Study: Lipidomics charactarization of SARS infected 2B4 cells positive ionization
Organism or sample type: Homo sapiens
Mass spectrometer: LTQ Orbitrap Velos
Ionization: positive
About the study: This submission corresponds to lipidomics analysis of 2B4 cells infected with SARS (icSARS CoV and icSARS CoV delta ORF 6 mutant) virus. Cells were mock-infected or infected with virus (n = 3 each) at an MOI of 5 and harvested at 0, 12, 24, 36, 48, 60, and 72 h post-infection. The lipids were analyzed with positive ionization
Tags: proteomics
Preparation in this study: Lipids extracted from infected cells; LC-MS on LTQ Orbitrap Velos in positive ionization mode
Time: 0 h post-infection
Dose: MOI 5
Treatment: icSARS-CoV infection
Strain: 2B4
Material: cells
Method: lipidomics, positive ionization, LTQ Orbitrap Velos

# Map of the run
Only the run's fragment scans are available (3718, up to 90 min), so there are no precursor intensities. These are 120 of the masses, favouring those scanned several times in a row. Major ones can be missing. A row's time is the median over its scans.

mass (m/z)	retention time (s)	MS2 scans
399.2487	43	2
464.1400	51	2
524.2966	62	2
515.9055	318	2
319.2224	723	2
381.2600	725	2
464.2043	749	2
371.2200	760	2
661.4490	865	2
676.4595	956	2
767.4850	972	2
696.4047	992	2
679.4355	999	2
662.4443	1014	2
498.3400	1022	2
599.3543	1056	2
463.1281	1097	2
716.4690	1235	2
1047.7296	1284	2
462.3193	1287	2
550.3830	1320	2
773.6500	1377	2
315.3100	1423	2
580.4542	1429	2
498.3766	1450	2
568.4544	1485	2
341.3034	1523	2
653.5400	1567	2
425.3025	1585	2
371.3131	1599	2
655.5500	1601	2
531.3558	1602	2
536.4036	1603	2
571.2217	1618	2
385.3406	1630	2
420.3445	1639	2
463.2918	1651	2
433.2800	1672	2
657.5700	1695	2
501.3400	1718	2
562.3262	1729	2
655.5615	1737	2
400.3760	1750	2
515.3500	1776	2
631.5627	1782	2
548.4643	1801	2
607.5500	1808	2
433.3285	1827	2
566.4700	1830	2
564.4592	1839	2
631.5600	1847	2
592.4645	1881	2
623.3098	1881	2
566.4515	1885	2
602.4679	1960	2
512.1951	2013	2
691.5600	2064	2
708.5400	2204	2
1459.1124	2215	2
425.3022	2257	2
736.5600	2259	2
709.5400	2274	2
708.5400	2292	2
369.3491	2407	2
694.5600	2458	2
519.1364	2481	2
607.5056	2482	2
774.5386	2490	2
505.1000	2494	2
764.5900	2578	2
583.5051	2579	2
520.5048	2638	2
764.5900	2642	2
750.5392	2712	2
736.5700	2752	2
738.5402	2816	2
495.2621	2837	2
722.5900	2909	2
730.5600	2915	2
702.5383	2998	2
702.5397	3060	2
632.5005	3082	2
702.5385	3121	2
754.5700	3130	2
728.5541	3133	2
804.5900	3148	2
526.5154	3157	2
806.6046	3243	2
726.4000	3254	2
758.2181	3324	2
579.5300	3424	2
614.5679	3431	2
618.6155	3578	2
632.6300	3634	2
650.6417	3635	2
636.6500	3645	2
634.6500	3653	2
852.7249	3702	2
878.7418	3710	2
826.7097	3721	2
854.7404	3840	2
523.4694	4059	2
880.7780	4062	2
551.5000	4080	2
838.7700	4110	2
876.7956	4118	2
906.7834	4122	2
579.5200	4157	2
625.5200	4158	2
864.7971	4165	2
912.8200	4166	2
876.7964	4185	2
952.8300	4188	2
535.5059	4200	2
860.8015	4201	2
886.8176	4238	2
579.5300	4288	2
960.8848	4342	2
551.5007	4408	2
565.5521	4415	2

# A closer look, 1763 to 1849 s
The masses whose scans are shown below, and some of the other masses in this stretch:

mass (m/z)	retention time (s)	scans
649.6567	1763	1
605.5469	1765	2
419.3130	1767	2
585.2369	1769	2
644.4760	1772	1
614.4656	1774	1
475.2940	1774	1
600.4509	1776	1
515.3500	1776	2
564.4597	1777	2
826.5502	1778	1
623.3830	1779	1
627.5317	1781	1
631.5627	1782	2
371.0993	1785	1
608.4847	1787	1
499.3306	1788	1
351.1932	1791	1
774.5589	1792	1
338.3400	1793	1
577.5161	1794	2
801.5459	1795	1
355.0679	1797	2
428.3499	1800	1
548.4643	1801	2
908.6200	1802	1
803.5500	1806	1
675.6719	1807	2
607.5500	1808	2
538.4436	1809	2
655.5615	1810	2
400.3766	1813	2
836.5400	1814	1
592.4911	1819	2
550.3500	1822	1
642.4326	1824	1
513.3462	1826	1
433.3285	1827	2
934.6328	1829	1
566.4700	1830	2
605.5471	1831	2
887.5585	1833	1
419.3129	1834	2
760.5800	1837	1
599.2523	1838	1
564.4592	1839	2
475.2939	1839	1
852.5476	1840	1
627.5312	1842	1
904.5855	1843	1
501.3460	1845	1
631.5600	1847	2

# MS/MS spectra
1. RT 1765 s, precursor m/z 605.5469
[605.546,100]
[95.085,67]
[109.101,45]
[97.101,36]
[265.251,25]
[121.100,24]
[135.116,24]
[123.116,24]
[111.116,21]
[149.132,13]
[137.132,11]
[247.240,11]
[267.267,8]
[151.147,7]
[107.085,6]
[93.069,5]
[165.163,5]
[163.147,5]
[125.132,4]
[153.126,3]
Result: Ion C39H73O4+, likely [M+H-H2O]+ of C39H74O5; structure open. Estimated probability 0.95.
Peak assignments:
93.069: C7H9+
95.085: C7H11+
97.101: C7H13+
107.085: C8H11+
109.101: C8H13+
111.116: C8H15+
121.100: C9H13+
123.116: C9H15+
125.132: C9H17+
135.116: C10H15+
137.132: C10H17+
149.132: C11H17+
151.147: C11H19+
153.126: C10H17O+
163.147: C12H19+
165.163: C12H21+
247.240: C18H31+
265.251: C18H33O+
267.267: C18H35O+
605.546: C39H73O4+ precursor

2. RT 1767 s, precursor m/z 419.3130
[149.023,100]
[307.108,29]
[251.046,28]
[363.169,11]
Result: Ion C26H43O4+, likely [M+H]+ of C26H42O4; structure open. Estimated probability 0.94. Likely class: Benzene and substituted derivatives.
Peak assignments:
149.023: C8H5O3+

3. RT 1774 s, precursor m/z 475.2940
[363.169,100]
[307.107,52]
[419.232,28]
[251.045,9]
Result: Ion C28H44O4P+, likely [M+H]+ of C28H43O4P; structure open. Estimated probability 0.99. Likely class: Organic phosphoric acids and derivatives.
Peak assignments:
251.045: C12H12O4P+
307.107: C16H20O4P+
363.169: C20H28O4P+
419.232: C24H36O4P+
Candidates for C28H43O4P [M+H]+, with the chance of each:
bis(2,4-ditert-butylphenyl) hydrogen phosphate, CC(C)(C)c1ccc(OP(=O)(O)Oc2ccc(C(C)(C)C)cc2C(C)(C)C)c(C(C)(C)C)c1 36%
not listed 64%

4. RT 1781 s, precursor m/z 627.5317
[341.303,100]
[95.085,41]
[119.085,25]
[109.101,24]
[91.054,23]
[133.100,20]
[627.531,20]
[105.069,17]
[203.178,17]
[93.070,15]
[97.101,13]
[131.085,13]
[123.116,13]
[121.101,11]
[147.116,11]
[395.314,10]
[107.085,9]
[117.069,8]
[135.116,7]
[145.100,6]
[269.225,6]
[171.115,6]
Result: Ion C41H71O4+, likely [M+H-H2O]+ of C41H72O5; structure open. Estimated probability 0.95.
Peak assignments:
91.054: C7H7+
93.070: C7H9+
95.085: C7H11+
97.101: C7H13+
105.069: C8H9+
107.085: C8H11+
109.101: C8H13+
117.069: C9H9+
119.085: C9H11+
121.101: C9H13+
123.116: C9H15+
131.085: C10H11+
133.100: C10H13+
135.116: C10H15+
145.100: C11H13+
147.116: C11H15+
171.115: C13H15+
203.178: C15H23+
269.225: C20H29+
341.303: C21H41O3+
395.314: C24H43O4+
627.531: C41H71O4+ precursor

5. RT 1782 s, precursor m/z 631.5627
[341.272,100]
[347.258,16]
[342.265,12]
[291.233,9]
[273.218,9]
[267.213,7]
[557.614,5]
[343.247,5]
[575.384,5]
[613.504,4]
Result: Ion formula C41H75O4+; adduct and structure open. A better scan would help confirm this. Much of the strong signal is not assigned to this ion.

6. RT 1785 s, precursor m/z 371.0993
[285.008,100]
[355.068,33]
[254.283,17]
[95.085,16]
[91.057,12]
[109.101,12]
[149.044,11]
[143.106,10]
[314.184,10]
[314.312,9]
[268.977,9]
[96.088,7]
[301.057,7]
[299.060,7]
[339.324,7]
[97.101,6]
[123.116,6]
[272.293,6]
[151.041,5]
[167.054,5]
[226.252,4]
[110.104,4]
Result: Low-mass fragments fit 143.106 C8H15O2+, 123.116 C9H15+, 109.101 C8H13+, 97.101 C7H13+, 95.085 C7H11+. Formula: undetermined. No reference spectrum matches.

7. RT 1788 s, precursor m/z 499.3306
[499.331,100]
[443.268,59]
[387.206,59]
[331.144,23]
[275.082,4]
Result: Tentative composition C31H48O3P+. Estimated probability 0.59. Likely class: Benzene and substituted derivatives.
Peak assignments:
275.082: C15H16O3P+
331.144: C19H24O3P+
387.206: C23H32O3P+
443.268: C27H40O3P+
499.331: C31H48O3P+ precursor

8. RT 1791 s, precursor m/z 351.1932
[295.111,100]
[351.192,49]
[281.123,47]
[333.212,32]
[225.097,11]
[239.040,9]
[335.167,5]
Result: Ion formula C23H27O3+; adduct and structure open. A better scan would help confirm this. Much of the strong signal is not assigned to this ion.

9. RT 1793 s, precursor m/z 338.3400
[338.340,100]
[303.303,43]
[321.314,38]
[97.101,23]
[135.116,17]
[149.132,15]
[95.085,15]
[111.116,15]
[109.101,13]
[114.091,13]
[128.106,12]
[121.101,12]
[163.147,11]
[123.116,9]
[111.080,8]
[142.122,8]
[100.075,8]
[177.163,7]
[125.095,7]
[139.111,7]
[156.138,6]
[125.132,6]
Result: Ion C22H44NO+, likely [M+H]+ of C22H43NO; structure open. Estimated probability 0.97. Likely class: Fatty Acyls.
Peak assignments:
95.085: C7H11+
97.101: C7H13+
100.075: C5H10NO+
109.101: C8H13+
111.080: C7H11O+
111.116: C8H15+
114.091: C6H12NO+
121.101: C9H13+
123.116: C9H15+
125.095: C8H13O+
125.132: C9H17+
128.106: C7H14NO+
135.116: C10H15+
139.111: C9H15O+
142.122: C8H16NO+
149.132: C11H17+
156.138: C9H18NO+
163.147: C12H19+
177.163: C13H21+
303.303: C22H39+
321.314: C22H41O+
338.340: C22H44NO+ precursor

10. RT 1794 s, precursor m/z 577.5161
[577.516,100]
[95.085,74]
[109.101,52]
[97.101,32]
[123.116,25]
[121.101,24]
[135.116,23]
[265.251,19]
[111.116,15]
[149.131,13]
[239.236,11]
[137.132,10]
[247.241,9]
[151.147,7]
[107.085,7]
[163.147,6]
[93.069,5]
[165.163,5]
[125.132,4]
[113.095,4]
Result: Ion formula C37H69O4+; adduct and structure open. Estimated probability 1.00. Likely class: Glycerolipids.
Peak assignments:
93.069: C7H9+
95.085: C7H11+
97.101: C7H13+
107.085: C8H11+
109.101: C8H13+
111.116: C8H15+
113.095: C7H13O+
121.101: C9H13+
123.116: C9H15+
125.132: C9H17+
135.116: C10H15+
137.132: C10H17+
149.131: C11H17+
151.147: C11H19+
163.147: C12H19+
165.163: C12H21+
239.236: C16H31O+
247.241: C18H31+
265.251: C18H33O+
577.516: C37H69O4+ precursor

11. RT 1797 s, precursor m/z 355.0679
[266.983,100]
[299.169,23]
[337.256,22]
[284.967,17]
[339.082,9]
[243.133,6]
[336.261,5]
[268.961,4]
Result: Reads as siloxane background ion. A better scan would help confirm this. Estimated probability 0.93.

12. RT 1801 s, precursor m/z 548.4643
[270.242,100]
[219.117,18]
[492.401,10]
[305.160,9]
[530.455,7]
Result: Tentative composition C34H62NO4+. This ion alone may not settle the call. Estimated probability 0.63.
Peak assignments:
219.117: C17H15+
270.242: C16H32NO2+
492.401: C30H54NO4+
530.455: C34H60NO3+

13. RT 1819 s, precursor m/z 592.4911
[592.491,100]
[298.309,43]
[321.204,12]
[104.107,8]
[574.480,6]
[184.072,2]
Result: Ion C36H66NO5+; neutral C36H65NO5, RDBE 5; structure open.
Peak assignments:
104.107: C5H14NO+
298.309: C19H40NO+
321.204: C19H29O4+
574.480: C36H64NO4+
592.491: C36H66NO5+ precursor

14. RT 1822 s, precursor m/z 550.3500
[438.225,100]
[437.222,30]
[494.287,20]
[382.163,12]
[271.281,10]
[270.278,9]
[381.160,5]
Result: Neutral losses: C4H8 to 494.287. Candidate ion formulas, none certain: C34H48NO5+ 0.39. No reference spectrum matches.

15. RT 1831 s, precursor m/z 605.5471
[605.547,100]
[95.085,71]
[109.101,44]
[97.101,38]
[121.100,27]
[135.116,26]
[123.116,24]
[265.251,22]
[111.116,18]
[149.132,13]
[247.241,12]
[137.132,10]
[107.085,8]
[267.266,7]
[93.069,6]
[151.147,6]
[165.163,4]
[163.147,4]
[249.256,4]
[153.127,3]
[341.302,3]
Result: Ion formula C39H73O4+; adduct and structure open. Estimated probability 0.96. Likely class: Glycerolipids.
Peak assignments:
93.069: C7H9+
95.085: C7H11+
97.101: C7H13+
107.085: C8H11+
109.101: C8H13+
111.116: C8H15+
121.100: C9H13+
123.116: C9H15+
135.116: C10H15+
137.132: C10H17+
149.132: C11H17+
151.147: C11H19+
153.127: C10H17O+
163.147: C12H19+
165.163: C12H21+
247.241: C18H31+
249.256: C18H33+
265.251: C18H33O+
267.266: C18H35O+
341.302: C21H41O3+
605.547: C39H73O4+ precursor

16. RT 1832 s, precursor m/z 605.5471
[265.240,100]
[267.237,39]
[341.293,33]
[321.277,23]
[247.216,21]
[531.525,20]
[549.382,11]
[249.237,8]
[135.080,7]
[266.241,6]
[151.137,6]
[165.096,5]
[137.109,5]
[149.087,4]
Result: Ion formula C39H73O4+; adduct and structure open. A better scan would help confirm this.

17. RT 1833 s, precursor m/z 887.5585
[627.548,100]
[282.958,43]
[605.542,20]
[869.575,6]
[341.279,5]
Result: Tentatively the lipid PI 38:4 (C47H83O13P, [M+H]+). A better scan would help confirm this. Estimated probability 0.69.
Peak assignments:
627.548: C45H71O+

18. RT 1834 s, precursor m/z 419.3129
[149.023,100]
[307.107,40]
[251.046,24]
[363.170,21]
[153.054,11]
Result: Ion C26H43O4+, likely [M+H]+ of C26H42O4; structure open. Estimated probability 0.94. Likely class: Benzene and substituted derivatives.
Peak assignments:
149.023: C8H5O3+
153.054: C8H9O3+

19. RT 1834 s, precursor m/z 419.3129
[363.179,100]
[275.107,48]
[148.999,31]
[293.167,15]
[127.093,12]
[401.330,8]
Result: Ion formula C26H43O4+; adduct and structure open. A better scan would help confirm this. Much of the strong signal is not assigned to this ion.

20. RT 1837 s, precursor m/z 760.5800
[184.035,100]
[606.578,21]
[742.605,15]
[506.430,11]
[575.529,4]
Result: Likely the lipid PC 34:1 (C42H82NO8P, [M+H]+). Estimated probability 0.75.
Peak assignments:
184.035: C8H8O5+•
506.430: C28H61NO4P+
606.578: C39H76NO3+

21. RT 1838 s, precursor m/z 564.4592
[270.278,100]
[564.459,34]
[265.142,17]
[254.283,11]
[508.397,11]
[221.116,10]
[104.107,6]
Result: Formula only (level 4): C34H61NO5, [M+H]+.
Peak assignments:
104.107: C5H14NO+
221.116: C13H17O3+
254.283: C17H36N+
265.142: C15H21O4+
270.278: C17H36NO+
508.397: C30H54NO5+
564.459: C34H62NO5+ precursor

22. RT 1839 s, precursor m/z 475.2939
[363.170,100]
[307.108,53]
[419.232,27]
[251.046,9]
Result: Ion C28H44O4P+, likely [M+H]+ of C28H43O4P; structure open. Estimated probability 0.99. Likely class: Organic phosphoric acids and derivatives.
Peak assignments:
251.046: C12H12O4P+
307.108: C16H20O4P+
363.170: C20H28O4P+
419.232: C24H36O4P+
Candidates for C28H43O4P [M+H]+, with the chance of each:
bis(2,4-ditert-butylphenyl) hydrogen phosphate, CC(C)(C)c1ccc(OP(=O)(O)Oc2ccc(C(C)(C)C)cc2C(C)(C)C)c(C(C)(C)C)c1 36%
not listed 64%

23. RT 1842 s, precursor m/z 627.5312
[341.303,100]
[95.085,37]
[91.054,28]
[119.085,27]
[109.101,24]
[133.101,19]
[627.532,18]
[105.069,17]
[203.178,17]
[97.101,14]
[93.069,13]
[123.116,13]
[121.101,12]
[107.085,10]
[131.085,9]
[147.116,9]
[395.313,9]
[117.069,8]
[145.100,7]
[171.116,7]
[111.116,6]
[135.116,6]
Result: Ion C41H71O4+, likely [M+H-H2O]+ of C41H72O5; structure open. Estimated probability 0.95.
Peak assignments:
91.054: C7H7+
93.069: C7H9+
95.085: C7H11+
97.101: C7H13+
105.069: C8H9+
107.085: C8H11+
109.101: C8H13+
111.116: C8H15+
117.069: C9H9+
119.085: C9H11+
121.101: C9H13+
123.116: C9H15+
131.085: C10H11+
133.101: C10H13+
135.116: C10H15+
145.100: C11H13+
147.116: C11H15+
171.116: C13H15+
203.178: C15H23+
341.303: C21H41O3+
395.313: C24H43O4+
627.532: C41H71O4+ precursor

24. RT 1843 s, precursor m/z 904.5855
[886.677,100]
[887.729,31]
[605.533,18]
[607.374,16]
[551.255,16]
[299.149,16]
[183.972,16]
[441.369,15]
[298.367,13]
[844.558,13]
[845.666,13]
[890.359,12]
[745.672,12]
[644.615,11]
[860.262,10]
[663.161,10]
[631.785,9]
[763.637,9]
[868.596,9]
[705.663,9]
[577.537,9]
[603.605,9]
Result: Tentative composition C47H87NO13P+. Much of the strong signal is not assigned to this ion.

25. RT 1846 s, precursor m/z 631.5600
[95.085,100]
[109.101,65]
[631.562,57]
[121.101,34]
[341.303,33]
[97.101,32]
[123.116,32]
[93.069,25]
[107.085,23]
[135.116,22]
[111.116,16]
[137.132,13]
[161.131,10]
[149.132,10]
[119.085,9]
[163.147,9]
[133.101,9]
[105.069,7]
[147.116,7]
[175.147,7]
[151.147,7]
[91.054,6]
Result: Ion C41H75O4+, likely [M+H-H2O]+ of C41H76O5; structure open. Estimated probability 0.89. Likely class: Glycerolipids.
Peak assignments:
91.054: C7H7+
93.069: C7H9+
95.085: C7H11+
97.101: C7H13+
105.069: C8H9+
107.085: C8H11+
109.101: C8H13+
111.116: C8H15+
119.085: C9H11+
121.101: C9H13+
123.116: C9H15+
133.101: C10H13+
135.116: C10H15+
137.132: C10H17+
147.116: C11H15+
149.132: C11H17+
151.147: C11H19+
161.131: C12H17+
163.147: C12H19+
175.147: C13H19+
341.303: C21H41O3+
631.562: C41H75O4+ precursor

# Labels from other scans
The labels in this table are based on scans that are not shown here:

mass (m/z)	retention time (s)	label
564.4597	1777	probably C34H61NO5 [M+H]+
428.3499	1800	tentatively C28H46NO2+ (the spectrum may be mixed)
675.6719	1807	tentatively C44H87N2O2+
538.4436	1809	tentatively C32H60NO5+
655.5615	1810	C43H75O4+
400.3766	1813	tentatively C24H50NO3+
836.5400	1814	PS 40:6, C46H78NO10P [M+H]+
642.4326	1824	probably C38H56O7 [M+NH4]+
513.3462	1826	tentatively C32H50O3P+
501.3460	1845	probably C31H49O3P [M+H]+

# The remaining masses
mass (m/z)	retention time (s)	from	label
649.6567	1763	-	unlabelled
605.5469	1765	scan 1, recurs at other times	probably C39H74O5 [M+H-H2O]+ (perhaps background, or a peak's tail)
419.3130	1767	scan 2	probably C26H42O4 [M+H]+
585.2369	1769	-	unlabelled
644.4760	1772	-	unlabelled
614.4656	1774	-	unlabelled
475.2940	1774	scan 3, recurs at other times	probably C28H43O4P [M+H]+ (perhaps background, or a peak's tail)
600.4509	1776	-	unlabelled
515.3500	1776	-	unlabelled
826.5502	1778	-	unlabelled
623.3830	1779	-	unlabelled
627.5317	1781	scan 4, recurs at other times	probably C41H72O5 [M+H-H2O]+ (perhaps background, or a peak's tail)
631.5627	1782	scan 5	probably C41H75O4+ (the spectrum may be mixed)
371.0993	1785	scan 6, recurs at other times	unlabelled (perhaps background, or a peak's tail)
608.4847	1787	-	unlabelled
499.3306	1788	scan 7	tentatively C31H48O3P+
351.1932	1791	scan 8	probably C23H27O3+ (the spectrum may be mixed)
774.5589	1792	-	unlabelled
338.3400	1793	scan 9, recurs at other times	probably C22H43NO [M+H]+ (perhaps background, or a peak's tail)
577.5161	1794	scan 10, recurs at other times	C37H69O4+ (perhaps background, or a peak's tail)
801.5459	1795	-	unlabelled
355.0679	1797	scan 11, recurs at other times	probably a siloxane background ion (perhaps background, or a peak's tail)
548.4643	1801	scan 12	tentatively C34H62NO4+
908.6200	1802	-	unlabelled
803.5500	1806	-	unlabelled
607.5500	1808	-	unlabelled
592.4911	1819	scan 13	C36H66NO5+
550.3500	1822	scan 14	unlabelled
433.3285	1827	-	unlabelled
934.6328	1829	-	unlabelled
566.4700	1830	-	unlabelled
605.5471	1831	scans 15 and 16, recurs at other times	C39H73O4+ (perhaps background, or a peak's tail)
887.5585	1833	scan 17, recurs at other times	tentatively PI 38:4, C47H83O13P [M+H]+ (perhaps background, or a peak's tail)
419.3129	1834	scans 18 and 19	probably C26H42O4 [M+H]+
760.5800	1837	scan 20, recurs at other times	likely PC 34:1, C42H82NO8P [M+H]+ (perhaps background, or a peak's tail)
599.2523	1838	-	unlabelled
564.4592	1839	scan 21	probably C34H61NO5 [M+H]+
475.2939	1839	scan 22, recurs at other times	probably C28H43O4P [M+H]+ (perhaps background, or a peak's tail)
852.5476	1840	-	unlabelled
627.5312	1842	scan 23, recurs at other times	probably C41H72O5 [M+H-H2O]+ (perhaps background, or a peak's tail)
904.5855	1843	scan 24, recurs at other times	tentatively C47H87NO13P+ (the spectrum may be mixed) (perhaps background, or a peak's tail)
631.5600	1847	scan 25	probably C41H76O5 [M+H-H2O]+